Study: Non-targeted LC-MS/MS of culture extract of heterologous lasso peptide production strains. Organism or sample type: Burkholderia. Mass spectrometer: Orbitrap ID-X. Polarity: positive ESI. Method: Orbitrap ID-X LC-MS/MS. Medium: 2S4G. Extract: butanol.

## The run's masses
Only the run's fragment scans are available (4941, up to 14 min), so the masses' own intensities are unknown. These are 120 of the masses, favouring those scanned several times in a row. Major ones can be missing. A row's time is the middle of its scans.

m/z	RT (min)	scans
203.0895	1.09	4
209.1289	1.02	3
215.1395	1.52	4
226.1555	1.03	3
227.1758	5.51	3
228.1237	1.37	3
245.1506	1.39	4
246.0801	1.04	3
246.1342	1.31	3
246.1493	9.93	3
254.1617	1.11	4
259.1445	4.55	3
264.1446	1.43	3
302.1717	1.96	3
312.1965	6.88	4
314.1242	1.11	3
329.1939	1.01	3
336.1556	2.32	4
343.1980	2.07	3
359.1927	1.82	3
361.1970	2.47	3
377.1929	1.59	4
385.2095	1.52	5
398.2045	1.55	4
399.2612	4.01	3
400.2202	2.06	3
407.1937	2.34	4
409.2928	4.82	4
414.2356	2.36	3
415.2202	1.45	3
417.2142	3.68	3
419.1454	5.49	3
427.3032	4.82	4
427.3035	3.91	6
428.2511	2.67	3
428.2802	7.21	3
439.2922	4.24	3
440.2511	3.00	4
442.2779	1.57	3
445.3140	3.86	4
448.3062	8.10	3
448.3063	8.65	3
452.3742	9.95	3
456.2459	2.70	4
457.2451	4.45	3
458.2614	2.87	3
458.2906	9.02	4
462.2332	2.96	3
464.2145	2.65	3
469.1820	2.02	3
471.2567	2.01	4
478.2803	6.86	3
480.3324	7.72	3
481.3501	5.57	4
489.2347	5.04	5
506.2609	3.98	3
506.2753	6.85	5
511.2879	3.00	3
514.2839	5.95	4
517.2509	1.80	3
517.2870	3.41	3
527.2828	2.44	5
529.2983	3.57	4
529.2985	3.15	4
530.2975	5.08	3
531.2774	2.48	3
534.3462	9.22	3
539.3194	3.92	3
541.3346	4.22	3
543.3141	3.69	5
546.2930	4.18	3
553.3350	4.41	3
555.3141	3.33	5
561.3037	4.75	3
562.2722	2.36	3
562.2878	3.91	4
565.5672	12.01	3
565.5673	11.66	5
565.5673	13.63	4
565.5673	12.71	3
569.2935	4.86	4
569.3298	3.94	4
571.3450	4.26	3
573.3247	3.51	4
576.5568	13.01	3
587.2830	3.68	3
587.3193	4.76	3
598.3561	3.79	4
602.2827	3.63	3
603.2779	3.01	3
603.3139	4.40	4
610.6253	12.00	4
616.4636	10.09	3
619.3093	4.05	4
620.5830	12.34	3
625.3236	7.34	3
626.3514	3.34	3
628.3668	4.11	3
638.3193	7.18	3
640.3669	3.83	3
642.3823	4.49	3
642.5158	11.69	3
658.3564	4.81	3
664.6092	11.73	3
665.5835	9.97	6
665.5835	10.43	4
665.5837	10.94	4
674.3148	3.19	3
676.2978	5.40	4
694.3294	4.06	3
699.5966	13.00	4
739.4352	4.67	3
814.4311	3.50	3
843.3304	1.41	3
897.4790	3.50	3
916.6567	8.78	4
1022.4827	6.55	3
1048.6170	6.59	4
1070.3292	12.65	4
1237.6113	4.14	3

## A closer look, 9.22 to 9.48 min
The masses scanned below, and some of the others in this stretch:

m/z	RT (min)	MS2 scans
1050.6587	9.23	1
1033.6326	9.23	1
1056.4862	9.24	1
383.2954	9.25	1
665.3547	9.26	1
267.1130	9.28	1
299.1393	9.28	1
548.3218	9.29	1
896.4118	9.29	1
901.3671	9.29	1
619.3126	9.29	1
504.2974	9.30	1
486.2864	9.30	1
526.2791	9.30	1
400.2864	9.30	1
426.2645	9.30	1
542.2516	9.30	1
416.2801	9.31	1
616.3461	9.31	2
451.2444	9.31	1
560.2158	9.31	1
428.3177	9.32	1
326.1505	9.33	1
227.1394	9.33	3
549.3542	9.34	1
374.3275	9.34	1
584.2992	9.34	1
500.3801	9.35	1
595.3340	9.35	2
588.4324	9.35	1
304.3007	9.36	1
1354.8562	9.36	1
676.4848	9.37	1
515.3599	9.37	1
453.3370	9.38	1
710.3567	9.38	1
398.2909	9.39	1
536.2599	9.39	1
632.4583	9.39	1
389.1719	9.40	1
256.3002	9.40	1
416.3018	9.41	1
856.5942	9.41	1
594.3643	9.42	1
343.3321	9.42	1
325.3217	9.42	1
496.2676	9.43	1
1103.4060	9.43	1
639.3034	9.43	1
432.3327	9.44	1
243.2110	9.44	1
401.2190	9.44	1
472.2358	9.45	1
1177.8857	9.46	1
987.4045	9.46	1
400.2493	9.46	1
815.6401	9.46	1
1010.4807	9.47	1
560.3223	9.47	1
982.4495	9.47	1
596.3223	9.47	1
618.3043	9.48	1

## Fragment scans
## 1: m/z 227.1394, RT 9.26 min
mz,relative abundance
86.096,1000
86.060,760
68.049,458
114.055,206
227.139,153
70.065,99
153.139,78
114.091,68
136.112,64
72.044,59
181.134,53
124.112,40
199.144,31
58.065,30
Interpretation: C11H18N2O3, seen as [M+H]+. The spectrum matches cyclo(L-Leu-L-4-Hyp), CC(C)CC1NC(=O)C2CC(O)CN2C1=O (MSI level 2). Isomers are not excluded. (Organic acids and derivatives > Carboxylic acids and derivatives).
Peaks:
  58.065: C3H8N+
  68.049: C4H6N+
  70.065: C4H8N+
  72.044: C3H6NO+
  86.060: C4H8NO+
  86.096: C5H12N+
  114.055: C5H8NO2+
  114.091: C6H12NO+
  124.112: C8H14N+
  136.112: C9H14N+ (C2H5NO3 lost)
  153.139: C9H17N2+ (C2H2O3 lost)
  181.134: C10H17N2O+ (CH2O2 lost)
  199.144: C10H19N2O2+ (CO lost)
  227.139: C11H19N2O3+ precursor

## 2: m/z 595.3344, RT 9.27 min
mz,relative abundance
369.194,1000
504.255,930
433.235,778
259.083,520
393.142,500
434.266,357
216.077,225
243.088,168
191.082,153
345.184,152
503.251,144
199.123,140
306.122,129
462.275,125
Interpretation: No confident formula. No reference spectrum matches.

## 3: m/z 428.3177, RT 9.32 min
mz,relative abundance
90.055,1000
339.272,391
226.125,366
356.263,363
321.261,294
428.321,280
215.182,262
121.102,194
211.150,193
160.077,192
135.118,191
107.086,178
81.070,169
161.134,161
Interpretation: Putatively Ala-DCA (C27H45NO5, [M+H-2H2O]+): CC(NC(=O)CCC(C)C1CCC2C3CCC4CC(O)CCC4(C)C3CC(O)C12C)C(=O)O Ambiguous: Ala-HDCA (CC(NC(=O)CCC(C)C1CCC2C3CC(O)C4CC(O)CCC4(C)C3CCC12C)C(=O)O) fits too.
Peaks:
  81.070: C6H9+
  90.055: C3H8NO2+
  107.086: C8H11+
  121.102: C9H13+
  135.118: C10H15+
  428.321: C27H42NO3+ precursor

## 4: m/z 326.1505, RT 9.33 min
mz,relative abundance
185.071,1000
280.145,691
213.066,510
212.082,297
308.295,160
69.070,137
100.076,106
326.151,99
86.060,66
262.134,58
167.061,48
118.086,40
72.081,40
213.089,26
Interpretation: Likely formula C18H19N3O3 ([M+H]+, ion C18H20N3O3+).
Peaks:
  69.070: C5H9+
  86.060: C4H8NO+
  100.076: C5H10NO+
  118.086: C5H12NO2+
  167.061: C11H7N2+
  185.071: C11H9N2O+
  212.082: C12H10N3O+
  213.066: C12H9N2O2+
  262.134: C17H16N3+ (CH2O2 + H2O lost)
  280.145: C17H18N3O+ (CH2O2 lost)
  326.151: C18H20N3O3+ precursor

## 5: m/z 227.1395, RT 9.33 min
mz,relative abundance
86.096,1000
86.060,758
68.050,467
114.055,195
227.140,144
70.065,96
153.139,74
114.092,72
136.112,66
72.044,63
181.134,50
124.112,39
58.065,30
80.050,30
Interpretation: [M+H]+, C11H18N2O3, C1C(O)CN2C(=O)C(CC(C)C)NC(=O)C12, cyclo(L-Leu-L-4-Hyp) [level 2] A positional isomer or stereoisomer could give the same spectrum. Compound class: Organic acids and derivatives > Carboxylic acids and derivatives.
Peaks:
  58.065: C3H8N+
  68.050: C4H6N+
  70.065: C4H8N+
  72.044: C3H6NO+
  80.050: C5H6N+
  86.060: C4H8NO+
  86.096: C5H12N+
  114.055: C5H8NO2+
  114.092: C6H12NO+
  124.112: C8H14N+
  136.112: C9H14N+ (C2H5NO3 lost)
  153.139: C9H17N2+ (C2H2O3 lost)
  181.134: C10H17N2O+ (CH2O2 lost)
  227.140: C11H19N2O3+ precursor

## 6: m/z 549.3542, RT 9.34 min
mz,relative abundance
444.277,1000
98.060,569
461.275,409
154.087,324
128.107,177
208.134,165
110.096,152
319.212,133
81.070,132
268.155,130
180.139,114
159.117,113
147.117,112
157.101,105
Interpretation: Fragments with one fitting formula: 159.117 C12H15+, 157.101 C12H13+, 154.087 C8H12NO2+, 147.117 C11H15+, 128.107 C7H14NO+, 110.096 C7H12N+, 98.060 C5H8NO+, 81.070 C6H9+. No confident formula. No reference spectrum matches.

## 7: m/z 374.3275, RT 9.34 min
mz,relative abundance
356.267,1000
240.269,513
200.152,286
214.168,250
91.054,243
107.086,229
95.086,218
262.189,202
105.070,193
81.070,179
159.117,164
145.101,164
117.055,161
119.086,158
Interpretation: Fragments with one fitting formula: 159.117 C12H15+, 145.101 C11H13+, 119.086 C9H11+, 117.055 C5H9O3+, 107.086 C8H11+, 105.070 C8H9+, 95.086 C7H11+, 91.054 C7H7+, 81.070 C6H9+. Possible markers: 91.054 (benzyl or tropylium). No confident formula. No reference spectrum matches.

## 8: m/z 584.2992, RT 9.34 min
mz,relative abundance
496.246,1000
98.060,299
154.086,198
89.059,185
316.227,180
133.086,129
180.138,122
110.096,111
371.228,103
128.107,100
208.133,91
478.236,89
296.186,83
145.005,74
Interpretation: Tentative composition C30H47ClNO8+.
Peaks:
  98.060: C5H8NO+
  110.096: C7H12N+
  128.107: C7H14NO+
  145.005: C6H6ClO2+
  154.086: C8H12NO2+
  180.138: C11H18NO+
  208.133: C12H18NO2+
  296.186: C16H26NO4+
  316.227: C20H30NO2+
  478.236: C26H37ClNO5+
  496.246: C26H39ClNO6+ (C4H8O2 lost)

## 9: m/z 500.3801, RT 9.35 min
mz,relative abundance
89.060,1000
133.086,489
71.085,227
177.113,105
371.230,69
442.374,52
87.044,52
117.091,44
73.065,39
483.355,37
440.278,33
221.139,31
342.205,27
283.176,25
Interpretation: [M+NH4]+ of C24H50O9; best candidate, uncertain: CCCCCCCCOCCOCCOCCOCCOCCOCCOCCOCCO. Class: Organooxygen compounds.
Peaks:
  71.085: C5H11+
  87.044: C4H7O2+
  89.060: C4H9O2+
  117.091: C6H13O2+
  133.086: C6H13O3+
  177.113: C8H17O4+
Ranked candidates for C24H50O9 [M+NH4]+:
  0.65 CCCCCCCCOCCOCCOCCOCCOCCOCCOCCOCCO
  0.35 not listed

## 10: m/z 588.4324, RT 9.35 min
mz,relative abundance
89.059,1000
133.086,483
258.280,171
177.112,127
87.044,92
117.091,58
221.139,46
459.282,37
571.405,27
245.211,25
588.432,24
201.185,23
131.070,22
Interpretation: Likely formula C28H58O11 ([M+NH4]+, ion C28H62NO11+). Class: Organooxygen compounds.
Peaks:
  87.044: C4H7O2+
  89.059: C4H9O2+
  117.091: C6H13O2+
  133.086: C6H13O3+
  177.112: C8H17O4+
  221.139: C10H21O5+
  258.280: C16H36NO+
  588.432: C28H62NO11+ precursor
Ranked candidates for C28H58O11 [M+NH4]+:
  0.35 CCCCCCCCOCCOCCOCCOCCOCCOCCOCCOCCOCCOCCO
  0.07 CCCCC(CC)COCCOCCOCCOCCOCCOCCOCCOCCOCCOCCO
  0.58 not listed

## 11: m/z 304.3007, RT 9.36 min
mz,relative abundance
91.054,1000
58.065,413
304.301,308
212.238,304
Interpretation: [M]+ of C21H38N: Benzododecinium, CCCCCCCCCCCC[N+](C)(C)Cc1ccccc1, or an isomer much like it. Class: Benzene and substituted derivatives.
Peaks:
  58.065: C3H8N+
  91.054: C7H7+
  212.238: C14H30N+ (C7H8 lost)
  304.301: C21H38N+ precursor

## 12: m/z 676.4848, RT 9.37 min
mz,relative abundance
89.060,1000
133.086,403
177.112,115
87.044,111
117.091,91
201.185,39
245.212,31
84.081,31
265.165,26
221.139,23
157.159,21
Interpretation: [M+NH4]+ of C32H66O13; best candidate, uncertain: CCCCCCCCOCCOCCOCCOCCOCCOCCOCCOCCOCCOCCOCCOCCO. Class: Organooxygen compounds.
Peaks:
  87.044: C4H7O2+
  89.060: C4H9O2+
  117.091: C6H13O2+
  133.086: C6H13O3+
  177.112: C8H17O4+
Ranked candidates for C32H66O13 [M+NH4]+:
  0.69 CCCCCCCCOCCOCCOCCOCCOCCOCCOCCOCCOCCOCCOCCOCCO
  0.31 not listed

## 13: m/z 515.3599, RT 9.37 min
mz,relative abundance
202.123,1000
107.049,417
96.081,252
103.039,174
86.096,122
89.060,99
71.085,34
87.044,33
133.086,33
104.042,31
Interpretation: Fragments with one fitting formula: 107.049 C7H7O+, 103.039 C4H7O3+, 96.081 C6H10N+, 89.060 C4H9O2+, 86.096 C5H12N+. Candidate ion formulas, none certain: C29H47N4O4+, score 0.41. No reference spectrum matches.

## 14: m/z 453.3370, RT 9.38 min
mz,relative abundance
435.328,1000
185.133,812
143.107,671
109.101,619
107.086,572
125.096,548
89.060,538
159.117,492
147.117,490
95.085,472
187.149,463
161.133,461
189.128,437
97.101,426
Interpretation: The ion is C30H45O3+.
Peaks:
  95.085: C7H11+
  97.101: C7H13+
  107.086: C8H11+
  109.101: C8H13+
  125.096: C8H13O+
  143.107: C8H15O2+
  147.117: C11H15+
  159.117: C12H15+
  161.133: C12H17+
  185.133: C14H17+
  187.149: C14H19+
  189.128: C13H17O+
  435.328: C30H43O2+ (H2O lost)

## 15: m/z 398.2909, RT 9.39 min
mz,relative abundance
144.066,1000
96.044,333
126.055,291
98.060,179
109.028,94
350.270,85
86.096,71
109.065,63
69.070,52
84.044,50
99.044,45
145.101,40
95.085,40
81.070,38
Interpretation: The ion is C22H40NO5+.
Peaks:
  69.070: C5H9+
  84.044: C4H6NO+
  86.096: C5H12N+
  96.044: C5H6NO+
  98.060: C5H8NO+
  99.044: C5H7O2+
  109.028: C6H5O2+
  109.065: C7H9O+
  126.055: C6H8NO2+
  144.066: C6H10NO3+
  350.270: C21H36NO3+ (CH4O2 lost)

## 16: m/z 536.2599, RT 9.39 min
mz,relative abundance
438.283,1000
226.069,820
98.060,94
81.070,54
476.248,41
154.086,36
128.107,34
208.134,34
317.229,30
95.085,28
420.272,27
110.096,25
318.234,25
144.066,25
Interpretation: Mass differences fit H3PO4 to 438.283. Fragments with one fitting formula: 98.060 C5H8NO+, 81.070 C6H9+. Candidate ion formulas, none certain: C22H44NNaO10P+, score 0.29; C28H43NO5PS+, score 0.14. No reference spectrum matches.

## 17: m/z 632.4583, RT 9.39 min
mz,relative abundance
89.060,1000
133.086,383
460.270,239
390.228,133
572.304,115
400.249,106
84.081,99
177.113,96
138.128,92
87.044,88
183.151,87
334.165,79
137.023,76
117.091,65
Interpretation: Tentative composition C30H66NO12+. Class: Organooxygen compounds.
Peaks:
  87.044: C4H7O2+
  89.060: C4H9O2+
  117.091: C6H13O2+
  133.086: C6H13O3+
  137.023: C7H5O3+
  177.113: C8H17O4+

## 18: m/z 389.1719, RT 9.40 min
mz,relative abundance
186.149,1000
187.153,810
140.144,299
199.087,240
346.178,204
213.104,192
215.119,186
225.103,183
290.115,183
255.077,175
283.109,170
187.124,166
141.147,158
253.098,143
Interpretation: Fragments with one fitting formula: 140.144 C9H18N+. No confident formula. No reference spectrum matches.

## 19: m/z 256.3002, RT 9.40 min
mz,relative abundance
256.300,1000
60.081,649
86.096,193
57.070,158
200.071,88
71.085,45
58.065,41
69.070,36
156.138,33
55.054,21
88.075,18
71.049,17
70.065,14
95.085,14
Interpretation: [M]+ of C17H38N; probably Trimethyltetradecylammonium, CCCCCCCCCCCCCC[N+](C)(C)C or a near isomer. Class: Organonitrogen compounds.
Peaks:
  57.070: C4H9+
  58.065: C3H8N+
  60.081: C3H10N+
  69.070: C5H9+
  71.085: C5H11+
  86.096: C5H12N+
  256.300: C17H38N+ precursor

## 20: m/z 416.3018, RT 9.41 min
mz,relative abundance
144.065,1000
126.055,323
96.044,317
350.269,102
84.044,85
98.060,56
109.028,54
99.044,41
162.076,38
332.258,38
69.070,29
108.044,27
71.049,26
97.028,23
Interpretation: Tentative composition C22H42NO6+.
Peaks:
  84.044: C4H6NO+
  96.044: C5H6NO+
  98.060: C5H8NO+
  99.044: C5H7O2+
  109.028: C6H5O2+
  126.055: C6H8NO2+
  144.065: C6H10NO3+
  350.269: C21H36NO3+

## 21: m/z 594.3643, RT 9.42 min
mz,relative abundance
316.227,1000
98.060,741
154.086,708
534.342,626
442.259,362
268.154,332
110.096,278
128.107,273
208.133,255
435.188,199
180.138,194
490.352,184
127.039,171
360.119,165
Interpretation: The ion is C32H52NO9+.
Peaks:
  98.060: C5H8NO+
  110.096: C7H12N+
  127.039: C6H7O3+
  128.107: C7H14NO+
  154.086: C8H12NO2+
  180.138: C11H18NO+
  208.133: C12H18NO2+
  268.154: C14H22NO4+
  316.227: C20H30NO2+
  435.188: C22H29NO8+•
  490.352: C29H48NO5+
  534.342: C30H48NO7+ (C2H4O2 lost)

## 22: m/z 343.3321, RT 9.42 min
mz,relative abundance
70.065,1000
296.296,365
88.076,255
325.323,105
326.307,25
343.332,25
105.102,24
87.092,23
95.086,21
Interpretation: Likely formula C20H42N2O2 ([M+H]+, ion C20H43N2O2+).
Peaks:
  70.065: C4H8N+
  88.076: C4H10NO+
  325.323: C20H41N2O+ (H2O lost)
  343.332: C20H43N2O2+ precursor

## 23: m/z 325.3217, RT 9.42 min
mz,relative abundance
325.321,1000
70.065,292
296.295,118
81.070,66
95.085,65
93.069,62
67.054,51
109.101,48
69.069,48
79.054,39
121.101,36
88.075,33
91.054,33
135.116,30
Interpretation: Tentative composition C20H41N2O+.
Peaks:
  67.054: C5H7+
  69.069: C5H9+
  70.065: C4H8N+
  79.054: C6H7+
  81.070: C6H9+
  88.075: C4H10NO+
  91.054: C7H7+
  93.069: C7H9+
  95.085: C7H11+
  109.101: C8H13+
  121.101: C9H13+
  135.116: C10H15+
  296.295: C19H38NO+ (CH3N lost)
  325.321: C20H41N2O+ precursor

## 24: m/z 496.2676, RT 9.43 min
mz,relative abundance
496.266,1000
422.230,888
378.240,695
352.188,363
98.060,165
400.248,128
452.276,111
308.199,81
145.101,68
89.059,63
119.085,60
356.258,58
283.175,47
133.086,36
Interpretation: Tentative composition C27H39NNaO6+.
Peaks:
  98.060: C5H8NO+
  119.085: C9H11+
  145.101: C11H13+
  308.199: C19H27NNaO+
  352.188: C20H27NNaO3+
  356.258: C23H34NO2+
  378.240: C23H33NNaO2+
  400.248: C24H34NO4+ (C3H5NaO2 lost)
  422.230: C24H33NNaO4+ (C3H6O2 lost)
  452.276: C26H39NNaO4+ (CO2 lost)
  496.266: C27H39NNaO6+ precursor

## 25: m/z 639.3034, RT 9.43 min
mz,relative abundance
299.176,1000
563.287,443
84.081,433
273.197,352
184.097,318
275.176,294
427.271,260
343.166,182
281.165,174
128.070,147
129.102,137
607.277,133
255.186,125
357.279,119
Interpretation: Mass differences fit CH4O to 607.277. Fragments with one fitting formula: 129.102 C6H13N2O+, 128.070 C6H10NO2+, 84.081 C5H10N+. Possible markers: 84.081 (lysine or pipecolate immonium). No confident formula. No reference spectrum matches.

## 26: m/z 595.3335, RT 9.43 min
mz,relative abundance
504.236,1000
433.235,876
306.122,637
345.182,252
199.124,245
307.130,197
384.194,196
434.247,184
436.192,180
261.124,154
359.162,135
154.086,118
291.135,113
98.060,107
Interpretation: Fragments with one fitting formula: 154.086 C8H12NO2+, 98.060 C5H8NO+. No confident formula. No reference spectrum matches.

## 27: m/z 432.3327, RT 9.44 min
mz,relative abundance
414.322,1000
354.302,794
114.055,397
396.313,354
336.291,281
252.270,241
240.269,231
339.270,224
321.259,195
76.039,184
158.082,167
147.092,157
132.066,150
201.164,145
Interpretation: Tentative composition C23H46NO6+.
Peaks:
  76.039: C2H6NO2+
  114.055: C5H8NO2+
  132.066: C5H10NO3+
  158.082: C7H12NO3+
  201.164: C15H21+
  240.269: C16H34N+
  252.270: C17H34N+
  354.302: C21H40NO3+ (C2H6O3 lost)
  414.322: C23H44NO5+ (H2O lost)

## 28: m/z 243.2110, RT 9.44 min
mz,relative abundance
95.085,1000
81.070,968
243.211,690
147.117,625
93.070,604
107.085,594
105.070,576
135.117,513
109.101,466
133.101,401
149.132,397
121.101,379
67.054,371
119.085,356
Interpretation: The ion is C18H27+.
Peaks:
  67.054: C5H7+
  81.070: C6H9+
  93.070: C7H9+
  95.085: C7H11+
  105.070: C8H9+
  107.085: C8H11+
  109.101: C8H13+
  119.085: C9H11+
  121.101: C9H13+
  133.101: C10H13+
  135.117: C10H15+
  147.117: C11H15+ (C7H12 lost)
  149.132: C11H17+ (C7H10 lost)
  243.211: C18H27+ precursor

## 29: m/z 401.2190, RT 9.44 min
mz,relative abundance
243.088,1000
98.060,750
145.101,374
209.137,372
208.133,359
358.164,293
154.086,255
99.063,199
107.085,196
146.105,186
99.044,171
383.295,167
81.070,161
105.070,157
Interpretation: Fragments with one fitting formula: 154.086 C8H12NO2+, 145.101 C11H13+, 107.085 C8H11+, 105.070 C8H9+, 99.044 C5H7O2+, 98.060 C5H8NO+, 81.070 C6H9+. Candidate ion formulas, none certain: C21H29N4O4+, score 0.49. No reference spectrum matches.

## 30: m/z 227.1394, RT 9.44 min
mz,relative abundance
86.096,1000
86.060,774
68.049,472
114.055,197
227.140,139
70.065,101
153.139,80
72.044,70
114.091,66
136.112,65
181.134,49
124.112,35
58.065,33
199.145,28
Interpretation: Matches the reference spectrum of cyclo(L-Leu-L-4-Hyp). Formula C11H18N2O3, ion [M+H]+, structure N1C(=O)C2CC(O)CN2C(=O)C1CC(C)C. Regioisomers cannot be ruled out by MS2. Class: Organic acids and derivatives / Carboxylic acids and derivatives.
Peaks:
  58.065: C3H8N+
  68.049: C4H6N+
  70.065: C4H8N+
  72.044: C3H6NO+
  86.060: C4H8NO+
  86.096: C5H12N+
  114.055: C5H8NO2+
  114.091: C6H12NO+
  124.112: C8H14N+
  136.112: C9H14N+ (C2H5NO3 lost)
  153.139: C9H17N2+ (C2H2O3 lost)
  181.134: C10H17N2O+ (CH2O2 lost)
  199.145: C10H19N2O2+ (CO lost)
  227.140: C11H19N2O3+ precursor

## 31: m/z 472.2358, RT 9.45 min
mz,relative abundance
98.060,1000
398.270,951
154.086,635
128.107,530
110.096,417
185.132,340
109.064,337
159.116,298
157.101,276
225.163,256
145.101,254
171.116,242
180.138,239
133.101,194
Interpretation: Fragments with one fitting formula: 171.116 C13H15+, 159.116 C12H15+, 157.101 C12H13+, 145.101 C11H13+, 133.101 C10H13+, 110.096 C7H12N+. No confident formula. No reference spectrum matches.

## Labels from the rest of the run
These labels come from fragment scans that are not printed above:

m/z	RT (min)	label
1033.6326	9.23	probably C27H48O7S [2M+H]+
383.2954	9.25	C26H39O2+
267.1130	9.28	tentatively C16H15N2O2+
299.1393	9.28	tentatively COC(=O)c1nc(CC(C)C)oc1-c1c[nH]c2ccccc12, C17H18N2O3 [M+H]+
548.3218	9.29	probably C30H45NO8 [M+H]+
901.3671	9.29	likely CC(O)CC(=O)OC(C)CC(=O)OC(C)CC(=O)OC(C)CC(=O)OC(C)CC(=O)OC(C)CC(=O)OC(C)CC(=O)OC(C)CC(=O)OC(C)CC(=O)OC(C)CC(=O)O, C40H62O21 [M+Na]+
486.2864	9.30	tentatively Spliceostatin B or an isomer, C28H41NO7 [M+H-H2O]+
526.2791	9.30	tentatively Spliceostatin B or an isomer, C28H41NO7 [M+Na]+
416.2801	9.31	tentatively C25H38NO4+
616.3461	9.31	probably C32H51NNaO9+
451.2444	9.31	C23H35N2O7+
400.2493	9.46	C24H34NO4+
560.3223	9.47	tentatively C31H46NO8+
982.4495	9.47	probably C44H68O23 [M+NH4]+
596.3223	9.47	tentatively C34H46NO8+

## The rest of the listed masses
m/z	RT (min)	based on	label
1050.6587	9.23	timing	probably [2M+NH4]+ of the molecule that gives 1033.6326 (C27H48O7S)
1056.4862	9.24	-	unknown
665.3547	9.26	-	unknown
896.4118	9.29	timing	probably [M+NH4]+ of the molecule that gives 901.3671 (C40H62O21)
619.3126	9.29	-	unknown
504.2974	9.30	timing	probably [M+H]+ of the molecule that gives 526.2791 (tentatively Spliceostatin B or an isomer)
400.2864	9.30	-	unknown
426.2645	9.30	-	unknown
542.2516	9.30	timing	probably [M+K]+ of the molecule that gives 526.2791 (tentatively Spliceostatin B or an isomer)
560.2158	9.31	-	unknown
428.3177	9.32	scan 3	putatively Ala-DCA or an isomer, C27H45NO5 [M+H-2H2O]+
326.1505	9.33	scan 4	probably C18H19N3O3 [M+H]+
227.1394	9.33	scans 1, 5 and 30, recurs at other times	putatively cyclo(L-Leu-L-4-Hyp) or an isomer, C11H18N2O3 [M+H]+ (perhaps background, or a peak's tail)
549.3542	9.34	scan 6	unknown
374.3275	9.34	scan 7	unknown
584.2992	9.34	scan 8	tentatively C30H47ClNO8+
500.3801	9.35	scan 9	tentatively CCCCCCCCOCCOCCOCCOCCOCCOCCOCCOCCO, C24H50O9 [M+NH4]+, usually a lab contaminant
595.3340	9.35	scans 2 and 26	unknown
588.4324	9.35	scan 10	probably C28H58O11 [M+NH4]+
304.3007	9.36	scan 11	Benzododecinium or an isomer, C21H38N [M]+, usually a lab contaminant
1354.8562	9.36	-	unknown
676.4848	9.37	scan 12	tentatively CCCCCCCCOCCOCCOCCOCCOCCOCCOCCOCCOCCOCCOCCOCCO, C32H66O13 [M+NH4]+, usually a lab contaminant
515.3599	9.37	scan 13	unknown
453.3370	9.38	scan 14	C30H45O3+
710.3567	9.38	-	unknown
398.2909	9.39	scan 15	C22H40NO5+
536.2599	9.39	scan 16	unknown
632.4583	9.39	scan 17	tentatively C30H66NO12+
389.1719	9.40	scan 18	unknown
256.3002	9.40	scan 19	likely Trimethyltetradecylammonium or an isomer, C17H38N [M]+, usually a lab contaminant
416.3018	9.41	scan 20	tentatively C22H42NO6+
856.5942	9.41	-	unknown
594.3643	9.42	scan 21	C32H52NO9+
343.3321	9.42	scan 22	probably C20H42N2O2 [M+H]+
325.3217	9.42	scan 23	tentatively C20H41N2O+
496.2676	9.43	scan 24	tentatively C27H39NNaO6+
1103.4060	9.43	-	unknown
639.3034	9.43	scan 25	unknown
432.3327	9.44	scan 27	tentatively C23H46NO6+
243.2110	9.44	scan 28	C18H27+
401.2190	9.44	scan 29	unknown
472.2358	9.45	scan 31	unknown
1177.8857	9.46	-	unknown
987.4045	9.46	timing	probably [M+Na]+ of the molecule that gives 982.4495 (C44H68O23)
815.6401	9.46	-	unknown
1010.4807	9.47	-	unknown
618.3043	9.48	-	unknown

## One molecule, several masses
- At 9.23 min, 2 masses probably come from one molecule, C27H48O7S: 1033.6326 [2M+H]+ and 1050.6587 [2M+NH4]+.
- At 9.29 min, 2 masses probably come from one molecule, likely CC(O)CC(=O)OC(C)CC(=O)OC(C)CC(=O)OC(C)CC(=O)OC(C)CC(=O)OC(C)CC(=O)OC(C)CC(=O)OC(C)CC(=O)OC(C)CC(=O)OC(C)CC(=O)O (C40H62O21): 901.3671 [M+Na]+ and 896.4118 [M+NH4]+.
- At 9.30 min, 3 masses probably come from one molecule, tentatively Spliceostatin B or an isomer (C28H41NO7): 526.2791 [M+Na]+, 504.2974 [M+H]+ and 542.2516 [M+K]+.
- At 9.47 min, 2 masses probably come from one molecule, C44H68O23: 982.4495 [M+NH4]+ and 987.4045 [M+Na]+.